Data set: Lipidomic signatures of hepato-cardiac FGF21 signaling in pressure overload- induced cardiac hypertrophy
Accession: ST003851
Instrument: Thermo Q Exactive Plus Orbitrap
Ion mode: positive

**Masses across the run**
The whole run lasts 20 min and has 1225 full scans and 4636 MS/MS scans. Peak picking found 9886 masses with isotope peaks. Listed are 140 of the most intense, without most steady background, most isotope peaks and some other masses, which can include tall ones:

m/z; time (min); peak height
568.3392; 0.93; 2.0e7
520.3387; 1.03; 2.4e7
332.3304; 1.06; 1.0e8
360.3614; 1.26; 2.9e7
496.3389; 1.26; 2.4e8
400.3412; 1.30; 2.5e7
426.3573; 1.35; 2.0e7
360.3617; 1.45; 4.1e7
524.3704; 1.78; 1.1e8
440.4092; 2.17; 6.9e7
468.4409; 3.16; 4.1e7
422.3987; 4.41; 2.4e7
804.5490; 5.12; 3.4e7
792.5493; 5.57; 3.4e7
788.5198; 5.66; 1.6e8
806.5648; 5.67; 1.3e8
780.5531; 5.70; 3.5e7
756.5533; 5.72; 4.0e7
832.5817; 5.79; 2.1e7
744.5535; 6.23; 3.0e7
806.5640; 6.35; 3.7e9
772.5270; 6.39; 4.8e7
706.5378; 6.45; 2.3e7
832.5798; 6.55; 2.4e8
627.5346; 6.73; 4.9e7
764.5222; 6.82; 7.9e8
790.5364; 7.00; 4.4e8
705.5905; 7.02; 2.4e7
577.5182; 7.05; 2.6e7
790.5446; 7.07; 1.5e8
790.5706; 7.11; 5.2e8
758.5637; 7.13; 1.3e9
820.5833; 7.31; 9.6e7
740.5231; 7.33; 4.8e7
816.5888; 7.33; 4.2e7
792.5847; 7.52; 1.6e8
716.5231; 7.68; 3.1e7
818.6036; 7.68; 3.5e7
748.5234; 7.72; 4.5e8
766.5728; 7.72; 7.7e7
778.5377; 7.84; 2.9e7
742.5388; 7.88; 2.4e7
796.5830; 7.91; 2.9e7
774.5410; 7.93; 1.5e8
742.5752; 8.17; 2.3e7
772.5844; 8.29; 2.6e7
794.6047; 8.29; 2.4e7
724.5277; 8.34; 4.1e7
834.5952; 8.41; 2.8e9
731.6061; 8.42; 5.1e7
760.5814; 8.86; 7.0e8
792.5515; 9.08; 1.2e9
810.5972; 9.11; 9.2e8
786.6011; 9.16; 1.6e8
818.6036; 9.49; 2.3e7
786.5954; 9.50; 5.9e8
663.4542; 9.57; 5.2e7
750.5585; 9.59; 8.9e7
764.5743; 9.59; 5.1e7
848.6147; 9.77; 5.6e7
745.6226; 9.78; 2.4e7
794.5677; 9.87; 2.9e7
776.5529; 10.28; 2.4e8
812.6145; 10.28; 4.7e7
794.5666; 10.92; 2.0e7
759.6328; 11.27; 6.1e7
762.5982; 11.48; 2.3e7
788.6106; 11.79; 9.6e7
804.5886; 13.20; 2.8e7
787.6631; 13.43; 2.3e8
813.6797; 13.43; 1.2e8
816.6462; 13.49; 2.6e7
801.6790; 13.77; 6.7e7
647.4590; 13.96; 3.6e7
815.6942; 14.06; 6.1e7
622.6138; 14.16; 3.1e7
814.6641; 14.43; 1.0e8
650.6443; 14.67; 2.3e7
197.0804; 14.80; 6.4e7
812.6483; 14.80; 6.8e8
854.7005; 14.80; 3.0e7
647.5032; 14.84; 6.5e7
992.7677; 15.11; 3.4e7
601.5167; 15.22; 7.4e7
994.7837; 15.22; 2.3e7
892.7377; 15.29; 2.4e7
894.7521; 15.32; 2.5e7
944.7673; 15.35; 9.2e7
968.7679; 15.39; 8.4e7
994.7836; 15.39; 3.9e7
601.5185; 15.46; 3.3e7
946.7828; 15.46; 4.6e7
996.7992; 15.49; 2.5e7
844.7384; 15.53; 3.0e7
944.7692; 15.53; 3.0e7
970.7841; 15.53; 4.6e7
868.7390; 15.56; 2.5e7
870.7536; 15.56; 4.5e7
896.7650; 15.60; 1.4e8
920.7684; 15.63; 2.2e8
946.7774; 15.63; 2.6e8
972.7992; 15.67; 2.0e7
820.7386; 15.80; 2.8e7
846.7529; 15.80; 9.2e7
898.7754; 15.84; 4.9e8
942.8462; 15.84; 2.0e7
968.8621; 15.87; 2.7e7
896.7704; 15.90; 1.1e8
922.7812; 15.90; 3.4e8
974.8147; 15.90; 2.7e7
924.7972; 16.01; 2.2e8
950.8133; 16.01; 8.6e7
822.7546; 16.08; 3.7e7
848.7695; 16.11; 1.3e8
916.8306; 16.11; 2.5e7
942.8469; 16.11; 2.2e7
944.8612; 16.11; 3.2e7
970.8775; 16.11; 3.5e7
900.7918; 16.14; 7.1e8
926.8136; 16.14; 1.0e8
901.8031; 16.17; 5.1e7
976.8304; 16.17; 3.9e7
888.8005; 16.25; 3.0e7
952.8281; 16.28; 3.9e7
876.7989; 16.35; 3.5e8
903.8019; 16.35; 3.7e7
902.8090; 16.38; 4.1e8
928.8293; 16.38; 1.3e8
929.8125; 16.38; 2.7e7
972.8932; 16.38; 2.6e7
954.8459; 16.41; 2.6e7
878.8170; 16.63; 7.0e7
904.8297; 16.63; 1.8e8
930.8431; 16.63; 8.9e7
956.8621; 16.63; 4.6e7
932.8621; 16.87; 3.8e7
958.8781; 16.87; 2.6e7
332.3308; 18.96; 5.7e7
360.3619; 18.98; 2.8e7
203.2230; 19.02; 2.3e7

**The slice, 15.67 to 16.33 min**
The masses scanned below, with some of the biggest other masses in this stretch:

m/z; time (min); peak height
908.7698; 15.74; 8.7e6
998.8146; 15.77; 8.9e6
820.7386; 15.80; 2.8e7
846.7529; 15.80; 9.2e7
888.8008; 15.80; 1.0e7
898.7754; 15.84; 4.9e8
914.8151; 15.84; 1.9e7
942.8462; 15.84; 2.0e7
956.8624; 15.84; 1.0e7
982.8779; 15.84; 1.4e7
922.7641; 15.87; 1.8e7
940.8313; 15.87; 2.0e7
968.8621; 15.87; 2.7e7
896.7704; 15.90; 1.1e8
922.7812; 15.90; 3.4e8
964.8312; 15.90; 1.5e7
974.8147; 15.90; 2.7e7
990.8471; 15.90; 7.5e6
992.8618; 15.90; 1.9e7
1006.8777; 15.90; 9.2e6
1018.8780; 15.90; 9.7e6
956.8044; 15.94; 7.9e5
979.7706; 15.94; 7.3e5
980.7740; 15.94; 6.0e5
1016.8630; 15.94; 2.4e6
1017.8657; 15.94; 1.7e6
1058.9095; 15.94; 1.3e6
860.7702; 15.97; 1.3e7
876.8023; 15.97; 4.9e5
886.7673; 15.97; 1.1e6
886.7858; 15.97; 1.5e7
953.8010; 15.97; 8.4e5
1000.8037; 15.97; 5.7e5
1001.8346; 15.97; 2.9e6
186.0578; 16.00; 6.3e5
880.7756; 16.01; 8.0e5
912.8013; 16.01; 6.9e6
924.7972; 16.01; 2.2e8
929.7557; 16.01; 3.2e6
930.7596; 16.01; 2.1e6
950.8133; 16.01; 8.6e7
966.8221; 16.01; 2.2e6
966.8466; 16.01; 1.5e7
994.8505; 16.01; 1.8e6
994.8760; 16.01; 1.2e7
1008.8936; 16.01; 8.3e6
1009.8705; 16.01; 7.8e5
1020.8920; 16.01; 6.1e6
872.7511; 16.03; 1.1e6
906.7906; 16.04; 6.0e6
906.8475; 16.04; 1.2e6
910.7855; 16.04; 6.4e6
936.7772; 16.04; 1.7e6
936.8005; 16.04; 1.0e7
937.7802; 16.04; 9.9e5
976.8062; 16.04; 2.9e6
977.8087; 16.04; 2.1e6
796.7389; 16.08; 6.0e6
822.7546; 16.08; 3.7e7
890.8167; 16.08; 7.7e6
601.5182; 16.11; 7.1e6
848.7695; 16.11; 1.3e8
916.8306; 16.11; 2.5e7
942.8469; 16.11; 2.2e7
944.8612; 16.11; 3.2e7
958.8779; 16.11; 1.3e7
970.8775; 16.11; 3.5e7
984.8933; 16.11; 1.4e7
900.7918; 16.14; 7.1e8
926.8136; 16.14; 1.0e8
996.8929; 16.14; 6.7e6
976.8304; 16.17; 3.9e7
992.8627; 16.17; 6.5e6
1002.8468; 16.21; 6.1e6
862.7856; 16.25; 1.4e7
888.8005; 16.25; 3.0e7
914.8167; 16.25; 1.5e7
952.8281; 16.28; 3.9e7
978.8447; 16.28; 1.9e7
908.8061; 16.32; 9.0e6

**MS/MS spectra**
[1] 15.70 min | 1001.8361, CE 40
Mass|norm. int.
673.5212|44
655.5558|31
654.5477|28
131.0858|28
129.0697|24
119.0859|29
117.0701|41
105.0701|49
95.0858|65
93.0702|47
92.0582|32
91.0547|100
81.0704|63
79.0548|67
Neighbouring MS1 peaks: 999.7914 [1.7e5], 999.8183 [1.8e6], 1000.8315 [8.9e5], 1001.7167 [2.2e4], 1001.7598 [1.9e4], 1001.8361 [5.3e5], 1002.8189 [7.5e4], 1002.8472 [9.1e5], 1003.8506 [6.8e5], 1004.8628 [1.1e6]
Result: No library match. No confident formula. Fragments with one fitting formula: 131.0858 C10H11+, 129.0697 C10H9+, 119.0859 C9H11+, 117.0701 C9H9+, 105.0701 C8H9+, 95.0858 C7H11+, 93.0702 C7H9+, 91.0547 C7H7+, 81.0704 C6H9+, 79.0548 C6H7+. Commonly read as 91.0547 (benzyl or tropylium), though other structures fit.

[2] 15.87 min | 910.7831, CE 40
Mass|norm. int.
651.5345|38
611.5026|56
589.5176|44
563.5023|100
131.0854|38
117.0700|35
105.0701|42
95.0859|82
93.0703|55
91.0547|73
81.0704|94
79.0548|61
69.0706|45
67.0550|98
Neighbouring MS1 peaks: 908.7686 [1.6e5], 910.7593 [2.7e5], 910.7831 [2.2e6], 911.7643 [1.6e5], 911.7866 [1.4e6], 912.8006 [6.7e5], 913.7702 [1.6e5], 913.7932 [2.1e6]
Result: Ion formula probably C56H105NNaO6+. This ion alone may not settle the call. Estimated probability 0.82.
Fragment ions: m/z 67.0550 C5H7+; m/z 69.0706 C5H9+; m/z 79.0548 C6H7+; m/z 81.0704 C6H9+; m/z 91.0547 C7H7+; m/z 93.0703 C7H9+; m/z 95.0859 C7H11+; m/z 105.0701 C8H9+; m/z 117.0700 C9H9+; m/z 131.0854 C10H11+; m/z 611.5026 C38H68NaO4+; m/z 651.5345 C41H72NaO4+

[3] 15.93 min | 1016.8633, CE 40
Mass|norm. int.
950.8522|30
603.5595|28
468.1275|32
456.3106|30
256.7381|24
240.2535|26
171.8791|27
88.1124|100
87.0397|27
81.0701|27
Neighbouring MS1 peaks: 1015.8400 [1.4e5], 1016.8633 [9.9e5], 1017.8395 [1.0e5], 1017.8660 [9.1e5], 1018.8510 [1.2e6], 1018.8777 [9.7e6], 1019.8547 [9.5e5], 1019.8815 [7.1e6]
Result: Ion formula probably C66H114NO6+. Estimated probability 0.84.
Fragment ions: m/z 81.0701 C6H9+; m/z 456.3106 C28H42NO4+; m/z 603.5595 C36H75O6+; m/z 950.8522 C62H112NO5+ (loss of C4H2O)

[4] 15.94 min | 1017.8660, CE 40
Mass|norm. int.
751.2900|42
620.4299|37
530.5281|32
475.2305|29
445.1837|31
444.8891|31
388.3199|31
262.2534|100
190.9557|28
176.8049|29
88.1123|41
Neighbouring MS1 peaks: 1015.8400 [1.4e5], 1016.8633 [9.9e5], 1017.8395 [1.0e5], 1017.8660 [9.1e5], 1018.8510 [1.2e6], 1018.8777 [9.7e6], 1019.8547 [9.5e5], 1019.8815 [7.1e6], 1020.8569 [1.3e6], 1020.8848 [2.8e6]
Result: Ion formula probably C66H114NO6+. The selected precursor is its M+1 isotope peak.

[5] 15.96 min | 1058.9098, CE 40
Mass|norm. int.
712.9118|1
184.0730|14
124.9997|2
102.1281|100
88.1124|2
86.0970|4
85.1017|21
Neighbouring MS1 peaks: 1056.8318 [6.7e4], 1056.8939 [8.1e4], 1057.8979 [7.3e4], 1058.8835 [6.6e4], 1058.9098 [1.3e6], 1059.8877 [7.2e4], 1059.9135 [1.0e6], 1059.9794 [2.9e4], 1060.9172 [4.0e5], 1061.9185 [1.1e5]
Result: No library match. No confident formula. Fragments with one fitting formula: 102.1281 C6H16N+, 85.1017 C6H13+.

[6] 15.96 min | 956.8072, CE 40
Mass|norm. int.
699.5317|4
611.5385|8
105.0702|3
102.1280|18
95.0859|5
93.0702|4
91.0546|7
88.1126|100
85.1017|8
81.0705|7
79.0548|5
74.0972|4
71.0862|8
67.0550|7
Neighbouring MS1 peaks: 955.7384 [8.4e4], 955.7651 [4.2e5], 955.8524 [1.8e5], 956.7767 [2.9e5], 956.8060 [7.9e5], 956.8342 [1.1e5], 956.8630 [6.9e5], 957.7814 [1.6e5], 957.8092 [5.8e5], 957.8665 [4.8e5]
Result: Ion formula probably C63H106NO5+. This ion alone may not settle the call. Estimated probability 0.80. The spectrum may be mixed.
Fragment ions: m/z 67.0550 C5H7+; m/z 71.0862 C5H11+; m/z 79.0548 C6H7+; m/z 81.0705 C6H9+; m/z 85.1017 C6H13+; m/z 88.1126 C5H14N+; m/z 91.0546 C7H7+; m/z 93.0702 C7H9+; m/z 95.0859 C7H11+; m/z 102.1280 C6H16N+; m/z 611.5385 C41H71O3+

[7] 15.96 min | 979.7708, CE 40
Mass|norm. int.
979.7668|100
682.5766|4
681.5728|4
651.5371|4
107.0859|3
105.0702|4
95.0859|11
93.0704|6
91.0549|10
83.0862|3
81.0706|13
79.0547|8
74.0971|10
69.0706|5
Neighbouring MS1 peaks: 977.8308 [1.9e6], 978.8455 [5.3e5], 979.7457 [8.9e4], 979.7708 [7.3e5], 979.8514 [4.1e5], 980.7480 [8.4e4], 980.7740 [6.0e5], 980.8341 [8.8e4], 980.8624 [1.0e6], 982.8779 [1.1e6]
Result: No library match. No confident formula. Fragments with one fitting formula: 107.0859 C8H11+, 105.0702 C8H9+, 95.0859 C7H11+, 93.0704 C7H9+, 91.0549 C7H7+, 83.0862 C6H11+, 81.0706 C6H9+, 79.0547 C6H7+, 74.0971 C4H12N+, 69.0706 C5H9+. Commonly read as 91.0549 (benzyl or tropylium), though other structures fit.

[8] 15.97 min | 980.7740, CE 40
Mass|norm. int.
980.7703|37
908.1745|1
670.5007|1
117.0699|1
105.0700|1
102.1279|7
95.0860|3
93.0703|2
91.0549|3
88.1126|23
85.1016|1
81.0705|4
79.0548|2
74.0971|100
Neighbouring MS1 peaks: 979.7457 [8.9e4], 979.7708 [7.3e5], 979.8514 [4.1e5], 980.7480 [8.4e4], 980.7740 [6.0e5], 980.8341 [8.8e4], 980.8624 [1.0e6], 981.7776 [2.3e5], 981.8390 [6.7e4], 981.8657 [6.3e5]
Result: Ion formula C63H104NaO6+; adduct and structure open. The selected precursor is its M+1 isotope peak. The spectrum may be mixed.

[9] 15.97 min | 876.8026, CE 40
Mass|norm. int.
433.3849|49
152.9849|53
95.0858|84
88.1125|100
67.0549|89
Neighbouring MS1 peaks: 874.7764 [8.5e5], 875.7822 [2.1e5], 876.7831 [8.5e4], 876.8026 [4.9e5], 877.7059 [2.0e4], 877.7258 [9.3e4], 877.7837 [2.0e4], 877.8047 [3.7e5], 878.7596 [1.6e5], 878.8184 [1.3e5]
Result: Ion formula probably C55H106NO6+. A better scan would help confirm this. Estimated probability 0.85.
Fragment ions: m/z 67.0549 C5H7+; m/z 88.1125 C5H14N+; m/z 95.0858 C7H11+; m/z 433.3849 C32H49+

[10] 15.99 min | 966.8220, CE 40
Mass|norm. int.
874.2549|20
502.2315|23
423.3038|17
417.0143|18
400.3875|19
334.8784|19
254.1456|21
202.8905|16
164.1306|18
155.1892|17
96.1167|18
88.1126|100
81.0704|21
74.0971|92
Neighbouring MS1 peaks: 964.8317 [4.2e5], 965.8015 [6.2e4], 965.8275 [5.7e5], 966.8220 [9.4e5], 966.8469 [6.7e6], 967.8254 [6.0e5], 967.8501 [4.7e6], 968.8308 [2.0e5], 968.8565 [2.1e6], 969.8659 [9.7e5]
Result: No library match. No confident formula. Fragments with one fitting formula: 88.1126 C5H14N+, 81.0704 C6H9+, 74.0971 C4H12N+. The spectrum may be mixed.

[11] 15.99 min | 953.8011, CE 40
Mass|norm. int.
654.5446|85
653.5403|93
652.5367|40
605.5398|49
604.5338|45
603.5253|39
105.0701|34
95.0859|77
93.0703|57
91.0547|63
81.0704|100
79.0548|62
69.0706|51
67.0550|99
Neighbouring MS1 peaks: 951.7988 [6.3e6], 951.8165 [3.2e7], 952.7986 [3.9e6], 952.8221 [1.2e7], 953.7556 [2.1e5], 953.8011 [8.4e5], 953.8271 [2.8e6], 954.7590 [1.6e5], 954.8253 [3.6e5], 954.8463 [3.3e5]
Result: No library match. No confident formula. Fragments with one fitting formula: 105.0701 C8H9+, 95.0859 C7H11+, 93.0703 C7H9+, 91.0547 C7H7+, 81.0704 C6H9+, 79.0548 C6H7+, 69.0706 C5H9+, 67.0550 C5H7+. Commonly read as 91.0547 (benzyl or tropylium), though other structures fit. The spectrum may be mixed.

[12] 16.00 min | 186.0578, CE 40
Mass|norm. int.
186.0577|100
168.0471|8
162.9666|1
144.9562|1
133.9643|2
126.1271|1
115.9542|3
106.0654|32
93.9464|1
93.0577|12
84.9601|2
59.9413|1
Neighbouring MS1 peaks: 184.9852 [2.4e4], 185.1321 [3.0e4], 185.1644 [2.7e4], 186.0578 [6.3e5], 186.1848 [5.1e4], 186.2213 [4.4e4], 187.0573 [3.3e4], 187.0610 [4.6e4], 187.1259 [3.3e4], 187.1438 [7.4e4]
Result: Ion formula probably C8H12NO2S+. This spectrum alone may not be enough to confirm it. Estimated probability 0.61.
Fragment ions: m/z 93.0577 C6H7N+•; m/z 106.0654 C7H8N+ (loss of CH4O2S); m/z 186.0577 C8H12NO2S+ (precursor)

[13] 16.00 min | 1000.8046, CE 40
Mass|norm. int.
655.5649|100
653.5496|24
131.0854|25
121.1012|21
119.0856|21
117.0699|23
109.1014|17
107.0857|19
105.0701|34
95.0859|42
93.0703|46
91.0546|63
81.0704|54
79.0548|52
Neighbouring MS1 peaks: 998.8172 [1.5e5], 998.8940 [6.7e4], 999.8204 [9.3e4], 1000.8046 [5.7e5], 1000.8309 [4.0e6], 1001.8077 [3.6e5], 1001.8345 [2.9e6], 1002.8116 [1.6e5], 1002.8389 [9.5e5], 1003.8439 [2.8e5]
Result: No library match. No confident formula. Fragments with one fitting formula: 131.0854 C10H11+, 121.1012 C9H13+, 119.0856 C9H11+, 117.0699 C9H9+, 109.1014 C8H13+, 107.0857 C8H11+, 105.0701 C8H9+, 95.0859 C7H11+, 93.0703 C7H9+, 91.0546 C7H7+, 81.0704 C6H9+, 79.0548 C6H7+. Commonly read as 91.0546 (benzyl or tropylium), though other structures fit. The spectrum may be mixed.

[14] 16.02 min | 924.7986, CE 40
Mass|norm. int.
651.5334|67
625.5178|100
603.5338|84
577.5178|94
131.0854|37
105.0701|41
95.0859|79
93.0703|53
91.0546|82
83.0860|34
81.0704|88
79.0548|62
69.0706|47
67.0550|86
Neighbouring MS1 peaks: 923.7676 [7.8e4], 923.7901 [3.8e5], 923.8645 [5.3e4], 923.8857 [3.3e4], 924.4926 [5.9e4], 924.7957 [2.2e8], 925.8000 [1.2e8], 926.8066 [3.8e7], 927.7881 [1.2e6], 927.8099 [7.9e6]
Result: [M+NH4]+ of TG 56:6, C59H102O6 (rule-based lipid annotation).
Fragment ions: m/z 67.0550 C5H7+; m/z 69.0706 C5H9+; m/z 79.0548 C6H7+; m/z 81.0704 C6H9+; m/z 83.0860 C6H11+; m/z 91.0546 C7H7+; m/z 93.0703 C7H9+; m/z 95.0859 C7H11+; m/z 105.0701 C8H9+; m/z 131.0854 C10H11+; m/z 577.5178 C37H69O4+; m/z 603.5338 C39H71O4+; m/z 625.5178 C41H69O4+; m/z 651.5334 C43H71O4+

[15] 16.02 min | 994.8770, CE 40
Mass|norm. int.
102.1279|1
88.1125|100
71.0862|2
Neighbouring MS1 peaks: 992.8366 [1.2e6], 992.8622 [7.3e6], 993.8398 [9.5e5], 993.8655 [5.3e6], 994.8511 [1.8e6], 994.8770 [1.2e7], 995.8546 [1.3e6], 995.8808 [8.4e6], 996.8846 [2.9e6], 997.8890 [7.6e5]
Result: Ion formula probably C64H116NO6+. Estimated probability 0.74.

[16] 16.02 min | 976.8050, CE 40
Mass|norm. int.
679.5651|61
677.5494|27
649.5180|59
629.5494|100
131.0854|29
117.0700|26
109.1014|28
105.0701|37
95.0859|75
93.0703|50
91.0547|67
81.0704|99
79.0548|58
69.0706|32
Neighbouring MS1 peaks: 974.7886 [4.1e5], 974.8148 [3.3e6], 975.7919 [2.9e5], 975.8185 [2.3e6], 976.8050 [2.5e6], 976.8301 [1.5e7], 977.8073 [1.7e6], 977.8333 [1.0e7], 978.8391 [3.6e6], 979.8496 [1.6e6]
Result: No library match. No confident formula. Fragments with one fitting formula: 131.0854 C10H11+, 117.0700 C9H9+, 109.1014 C8H13+, 105.0701 C8H9+, 95.0859 C7H11+, 93.0703 C7H9+, 91.0547 C7H7+, 81.0704 C6H9+, 79.0548 C6H7+, 69.0706 C5H9+. Commonly read as 91.0547 (benzyl or tropylium), though other structures fit. The spectrum may be mixed.

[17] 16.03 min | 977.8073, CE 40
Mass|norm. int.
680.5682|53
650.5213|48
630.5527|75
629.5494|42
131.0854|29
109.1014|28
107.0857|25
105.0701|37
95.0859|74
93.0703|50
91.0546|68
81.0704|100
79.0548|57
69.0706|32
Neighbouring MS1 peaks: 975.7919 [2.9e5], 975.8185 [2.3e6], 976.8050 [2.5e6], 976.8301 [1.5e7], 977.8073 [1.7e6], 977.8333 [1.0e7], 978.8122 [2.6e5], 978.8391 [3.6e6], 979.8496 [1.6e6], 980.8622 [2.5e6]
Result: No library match. No confident formula. Fragments with one fitting formula: 131.0854 C10H11+, 109.1014 C8H13+, 107.0857 C8H11+, 105.0701 C8H9+, 95.0859 C7H11+, 93.0703 C7H9+, 91.0546 C7H7+, 81.0704 C6H9+, 79.0548 C6H7+, 69.0706 C5H9+. Commonly read as 91.0546 (benzyl or tropylium), though other structures fit. The spectrum may be mixed.

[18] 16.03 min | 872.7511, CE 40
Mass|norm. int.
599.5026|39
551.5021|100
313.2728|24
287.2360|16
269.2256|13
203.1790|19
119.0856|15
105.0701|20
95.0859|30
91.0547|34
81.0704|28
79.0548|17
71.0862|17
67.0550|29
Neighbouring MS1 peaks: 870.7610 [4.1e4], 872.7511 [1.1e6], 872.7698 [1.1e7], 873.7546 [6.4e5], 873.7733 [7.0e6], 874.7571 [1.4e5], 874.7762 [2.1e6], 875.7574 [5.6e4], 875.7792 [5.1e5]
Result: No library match. No confident formula. Fragments with one fitting formula: 119.0856 C9H11+, 105.0701 C8H9+, 95.0859 C7H11+, 91.0547 C7H7+, 81.0704 C6H9+, 79.0548 C6H7+, 71.0862 C5H11+, 67.0550 C5H7+. Commonly read as 91.0547 (benzyl or tropylium), though other structures fit. The spectrum may be mixed.

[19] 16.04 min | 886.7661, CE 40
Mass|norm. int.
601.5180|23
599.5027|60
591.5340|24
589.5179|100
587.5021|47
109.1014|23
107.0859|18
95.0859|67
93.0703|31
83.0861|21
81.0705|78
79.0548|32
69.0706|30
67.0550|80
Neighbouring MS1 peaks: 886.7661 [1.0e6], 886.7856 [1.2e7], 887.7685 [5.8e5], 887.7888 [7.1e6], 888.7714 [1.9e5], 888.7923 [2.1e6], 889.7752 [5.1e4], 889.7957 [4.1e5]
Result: Ion formula probably C56H102NO6+. The spectrum may be mixed.

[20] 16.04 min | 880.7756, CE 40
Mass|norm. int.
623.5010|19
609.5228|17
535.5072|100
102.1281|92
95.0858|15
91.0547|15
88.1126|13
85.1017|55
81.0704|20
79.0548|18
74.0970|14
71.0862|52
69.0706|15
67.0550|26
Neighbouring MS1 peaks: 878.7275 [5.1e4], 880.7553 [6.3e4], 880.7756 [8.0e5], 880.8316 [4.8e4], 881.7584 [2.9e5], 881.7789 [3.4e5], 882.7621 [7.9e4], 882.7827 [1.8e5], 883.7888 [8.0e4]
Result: Ion formula probably C57H102NO5+. Estimated probability 0.56.
Fragment ions: m/z 67.0550 C5H7+; m/z 69.0706 C5H9+; m/z 71.0862 C5H11+; m/z 79.0548 C6H7+; m/z 81.0704 C6H9+; m/z 85.1017 C6H13+; m/z 91.0547 C7H7+; m/z 95.0858 C7H11+; m/z 535.5072 C35H67O3+; m/z 609.5228 C41H69O3+

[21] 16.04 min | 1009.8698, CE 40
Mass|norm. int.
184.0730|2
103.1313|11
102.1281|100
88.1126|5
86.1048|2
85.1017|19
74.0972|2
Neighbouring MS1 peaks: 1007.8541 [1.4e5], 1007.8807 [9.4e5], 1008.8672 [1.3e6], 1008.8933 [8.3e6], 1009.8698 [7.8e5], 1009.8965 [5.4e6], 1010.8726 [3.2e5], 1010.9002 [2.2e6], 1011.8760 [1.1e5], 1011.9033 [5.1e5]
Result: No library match. No confident formula. Fragments with one fitting formula: 102.1281 C6H16N+, 85.1017 C6H13+. The spectrum may be mixed.

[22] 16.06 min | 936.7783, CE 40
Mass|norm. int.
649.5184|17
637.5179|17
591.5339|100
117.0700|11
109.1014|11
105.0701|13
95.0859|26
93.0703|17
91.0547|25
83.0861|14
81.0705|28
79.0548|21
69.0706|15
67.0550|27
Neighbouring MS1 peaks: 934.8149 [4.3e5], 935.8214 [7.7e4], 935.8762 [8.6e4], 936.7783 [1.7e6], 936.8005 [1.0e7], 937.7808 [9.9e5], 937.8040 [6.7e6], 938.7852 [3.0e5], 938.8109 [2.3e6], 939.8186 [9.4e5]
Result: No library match. No confident formula. Fragments with one fitting formula: 117.0700 C9H9+, 109.1014 C8H13+, 105.0701 C8H9+, 95.0859 C7H11+, 93.0703 C7H9+, 91.0547 C7H7+, 83.0861 C6H11+, 81.0705 C6H9+, 79.0548 C6H7+, 69.0706 C5H9+, 67.0550 C5H7+. Commonly read as 91.0547 (benzyl or tropylium), though other structures fit. The spectrum may be mixed.

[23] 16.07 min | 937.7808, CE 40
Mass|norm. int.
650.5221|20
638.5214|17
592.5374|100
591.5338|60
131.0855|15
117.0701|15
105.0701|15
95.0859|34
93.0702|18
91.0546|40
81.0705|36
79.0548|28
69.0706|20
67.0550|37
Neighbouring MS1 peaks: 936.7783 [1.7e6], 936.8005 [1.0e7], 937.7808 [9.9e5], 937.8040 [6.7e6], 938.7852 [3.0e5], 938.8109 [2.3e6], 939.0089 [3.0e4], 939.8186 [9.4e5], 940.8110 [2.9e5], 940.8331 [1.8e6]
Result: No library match. No confident formula. Fragments with one fitting formula: 131.0855 C10H11+, 117.0701 C9H9+, 105.0701 C8H9+, 95.0859 C7H11+, 93.0702 C7H9+, 91.0546 C7H7+, 81.0705 C6H9+, 79.0548 C6H7+, 69.0706 C5H9+, 67.0550 C5H7+. Commonly read as 91.0546 (benzyl or tropylium), though other structures fit. The spectrum may be mixed.

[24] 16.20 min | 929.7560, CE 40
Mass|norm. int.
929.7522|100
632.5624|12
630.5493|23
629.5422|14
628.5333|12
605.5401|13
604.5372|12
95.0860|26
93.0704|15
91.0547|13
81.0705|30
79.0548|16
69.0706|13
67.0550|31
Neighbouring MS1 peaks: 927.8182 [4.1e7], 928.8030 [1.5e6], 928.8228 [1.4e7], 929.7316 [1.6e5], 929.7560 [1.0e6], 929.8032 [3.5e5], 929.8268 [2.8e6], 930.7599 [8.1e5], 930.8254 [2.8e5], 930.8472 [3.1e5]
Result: Comes out with scan 14, and together they fit one molecule, C59H102O6, as [M+NH4]+ there and [M+Na]+ here. Going by this scan only: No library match. No confident formula. Fragments with one fitting formula: 95.0860 C7H11+, 93.0704 C7H9+, 91.0547 C7H7+, 81.0705 C6H9+, 79.0548 C6H7+, 69.0706 C5H9+, 67.0550 C5H7+. Commonly read as 91.0547 (benzyl or tropylium), though other structures fit. The spectrum may be mixed.

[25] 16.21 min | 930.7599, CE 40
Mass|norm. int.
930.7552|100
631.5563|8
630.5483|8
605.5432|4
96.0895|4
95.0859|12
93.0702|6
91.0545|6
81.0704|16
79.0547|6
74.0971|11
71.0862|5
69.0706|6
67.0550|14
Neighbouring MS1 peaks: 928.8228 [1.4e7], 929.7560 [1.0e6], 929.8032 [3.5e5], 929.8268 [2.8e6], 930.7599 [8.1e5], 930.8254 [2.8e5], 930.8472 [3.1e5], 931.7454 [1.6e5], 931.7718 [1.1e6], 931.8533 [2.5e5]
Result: Ion formula probably C59H102NaO6+.

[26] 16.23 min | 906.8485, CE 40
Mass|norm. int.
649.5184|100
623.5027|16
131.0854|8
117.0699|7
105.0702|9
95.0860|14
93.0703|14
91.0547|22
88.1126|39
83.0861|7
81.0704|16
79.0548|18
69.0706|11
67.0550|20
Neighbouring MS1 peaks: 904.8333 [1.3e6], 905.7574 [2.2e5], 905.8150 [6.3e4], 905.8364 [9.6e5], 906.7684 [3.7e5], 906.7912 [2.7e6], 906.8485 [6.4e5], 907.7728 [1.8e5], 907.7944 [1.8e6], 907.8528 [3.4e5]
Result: Ion formula C57H112NO6+; adduct and structure open. Estimated probability 0.91. Likely class: Glycerolipids. A better scan would help confirm this. The spectrum may be mixed.
Fragment ions: m/z 67.0550 C5H7+; m/z 69.0706 C5H9+; m/z 79.0548 C6H7+; m/z 81.0704 C6H9+; m/z 83.0861 C6H11+; m/z 91.0547 C7H7+; m/z 93.0703 C7H9+; m/z 95.0860 C7H11+; m/z 105.0702 C8H9+; m/z 117.0699 C9H9+; m/z 131.0854 C10H11+

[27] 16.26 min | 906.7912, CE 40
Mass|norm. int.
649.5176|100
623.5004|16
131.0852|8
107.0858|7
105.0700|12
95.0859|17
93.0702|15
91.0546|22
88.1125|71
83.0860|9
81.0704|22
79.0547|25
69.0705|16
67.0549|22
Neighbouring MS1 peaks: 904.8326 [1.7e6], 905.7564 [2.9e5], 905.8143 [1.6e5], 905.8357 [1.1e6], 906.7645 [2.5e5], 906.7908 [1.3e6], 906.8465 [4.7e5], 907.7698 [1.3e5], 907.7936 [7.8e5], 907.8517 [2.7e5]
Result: Ion formula probably C59H104NO5+. This ion alone may not settle the call. Estimated probability 0.69.
Fragment ions: m/z 67.0549 C5H7+; m/z 69.0705 C5H9+; m/z 79.0547 C6H7+; m/z 81.0704 C6H9+; m/z 83.0860 C6H11+; m/z 88.1125 C5H14N+; m/z 91.0546 C7H7+; m/z 93.0702 C7H9+; m/z 95.0859 C7H11+; m/z 105.0700 C8H9+; m/z 107.0858 C8H11+; m/z 131.0852 C10H11+; m/z 649.5176 C43H69O4+

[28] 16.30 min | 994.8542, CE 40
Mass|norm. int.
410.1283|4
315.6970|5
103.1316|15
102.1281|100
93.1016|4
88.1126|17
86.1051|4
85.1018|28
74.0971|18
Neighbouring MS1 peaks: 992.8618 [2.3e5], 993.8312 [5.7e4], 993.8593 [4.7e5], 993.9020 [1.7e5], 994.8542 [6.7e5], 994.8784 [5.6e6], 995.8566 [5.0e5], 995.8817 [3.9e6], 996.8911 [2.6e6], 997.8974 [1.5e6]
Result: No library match. No confident formula. Fragments with one fitting formula: 102.1281 C6H16N+, 88.1126 C5H14N+, 85.1018 C6H13+, 74.0971 C4H12N+. The spectrum may be mixed.

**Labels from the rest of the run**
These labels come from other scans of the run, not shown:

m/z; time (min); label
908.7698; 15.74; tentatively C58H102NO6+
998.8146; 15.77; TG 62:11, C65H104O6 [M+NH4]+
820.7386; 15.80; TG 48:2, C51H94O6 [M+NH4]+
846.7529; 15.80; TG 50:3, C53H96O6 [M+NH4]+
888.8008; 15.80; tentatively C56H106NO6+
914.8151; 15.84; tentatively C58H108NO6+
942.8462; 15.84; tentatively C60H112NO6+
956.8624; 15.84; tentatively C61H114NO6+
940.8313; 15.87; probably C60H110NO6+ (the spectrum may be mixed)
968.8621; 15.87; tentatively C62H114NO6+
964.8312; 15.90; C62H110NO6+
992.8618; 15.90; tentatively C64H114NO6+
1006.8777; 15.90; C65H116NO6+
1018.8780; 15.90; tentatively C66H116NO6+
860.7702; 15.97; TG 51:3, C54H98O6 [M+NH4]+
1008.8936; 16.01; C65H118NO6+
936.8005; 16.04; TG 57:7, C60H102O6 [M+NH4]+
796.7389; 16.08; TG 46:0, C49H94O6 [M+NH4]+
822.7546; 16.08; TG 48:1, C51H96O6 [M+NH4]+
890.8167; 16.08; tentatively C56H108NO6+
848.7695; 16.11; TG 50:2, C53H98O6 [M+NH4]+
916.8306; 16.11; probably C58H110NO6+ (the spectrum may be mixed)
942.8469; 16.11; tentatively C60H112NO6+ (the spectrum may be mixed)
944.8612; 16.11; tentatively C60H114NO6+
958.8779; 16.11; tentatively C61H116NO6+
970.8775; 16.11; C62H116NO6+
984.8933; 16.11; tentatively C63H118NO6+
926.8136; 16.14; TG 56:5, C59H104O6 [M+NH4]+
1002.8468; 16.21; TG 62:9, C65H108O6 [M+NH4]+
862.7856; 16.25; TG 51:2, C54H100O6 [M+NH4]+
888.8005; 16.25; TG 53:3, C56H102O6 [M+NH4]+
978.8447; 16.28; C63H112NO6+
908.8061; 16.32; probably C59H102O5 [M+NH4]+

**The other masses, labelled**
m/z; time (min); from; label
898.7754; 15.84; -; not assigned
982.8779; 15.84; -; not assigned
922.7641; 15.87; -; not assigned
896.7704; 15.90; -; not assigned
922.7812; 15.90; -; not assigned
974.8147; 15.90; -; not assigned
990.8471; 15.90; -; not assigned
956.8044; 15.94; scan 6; tentatively C63H106NO5+ (the spectrum may be mixed)
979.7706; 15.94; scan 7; not assigned
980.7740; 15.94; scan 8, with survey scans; probably an isotope peak of 979.7706
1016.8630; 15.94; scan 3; tentatively C66H114NO6+
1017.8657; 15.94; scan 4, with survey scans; probably an isotope peak of 1016.8630
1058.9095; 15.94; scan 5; not assigned
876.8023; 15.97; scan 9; tentatively C55H106NO6+
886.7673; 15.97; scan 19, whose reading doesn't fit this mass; not assigned
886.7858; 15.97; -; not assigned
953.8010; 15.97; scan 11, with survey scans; probably an isotope peak of 951.7983
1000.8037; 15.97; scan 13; not assigned
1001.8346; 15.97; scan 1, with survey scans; probably an isotope peak of 1000.8287
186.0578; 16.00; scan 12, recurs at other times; tentatively C8H12NO2S+ (perhaps background, or a peak's tail)
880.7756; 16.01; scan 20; tentatively C57H102NO5+
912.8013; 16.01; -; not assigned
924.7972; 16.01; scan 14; TG 56:6, C59H102O6 [M+NH4]+
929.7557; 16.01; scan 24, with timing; probably [M+Na]+ of the molecule that gives 924.7972 (TG 56:6)
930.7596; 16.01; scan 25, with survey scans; probably an isotope peak of 929.7557
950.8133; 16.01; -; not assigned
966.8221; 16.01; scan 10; not assigned
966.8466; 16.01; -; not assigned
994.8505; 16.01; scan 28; not assigned
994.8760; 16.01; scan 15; tentatively C64H116NO6+
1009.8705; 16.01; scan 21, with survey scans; probably an isotope peak of 1008.8672
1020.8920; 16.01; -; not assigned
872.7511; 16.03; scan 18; not assigned
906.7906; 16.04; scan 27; tentatively C59H104NO5+
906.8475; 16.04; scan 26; probably C57H112NO6+ (the spectrum may be mixed)
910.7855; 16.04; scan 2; tentatively C56H105NNaO6+
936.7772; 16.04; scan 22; not assigned
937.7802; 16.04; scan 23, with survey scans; probably an isotope peak of 936.7772
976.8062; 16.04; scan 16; not assigned
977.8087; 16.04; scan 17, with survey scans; probably an isotope peak of 976.8062
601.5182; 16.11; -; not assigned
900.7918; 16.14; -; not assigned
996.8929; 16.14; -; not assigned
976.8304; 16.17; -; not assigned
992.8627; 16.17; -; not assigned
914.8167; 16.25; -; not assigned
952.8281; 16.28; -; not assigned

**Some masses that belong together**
- At 16.01 min, 2 masses probably come from one molecule, TG 56:6 (C59H102O6): 924.7972 [M+NH4]+ and 929.7557 [M+Na]+.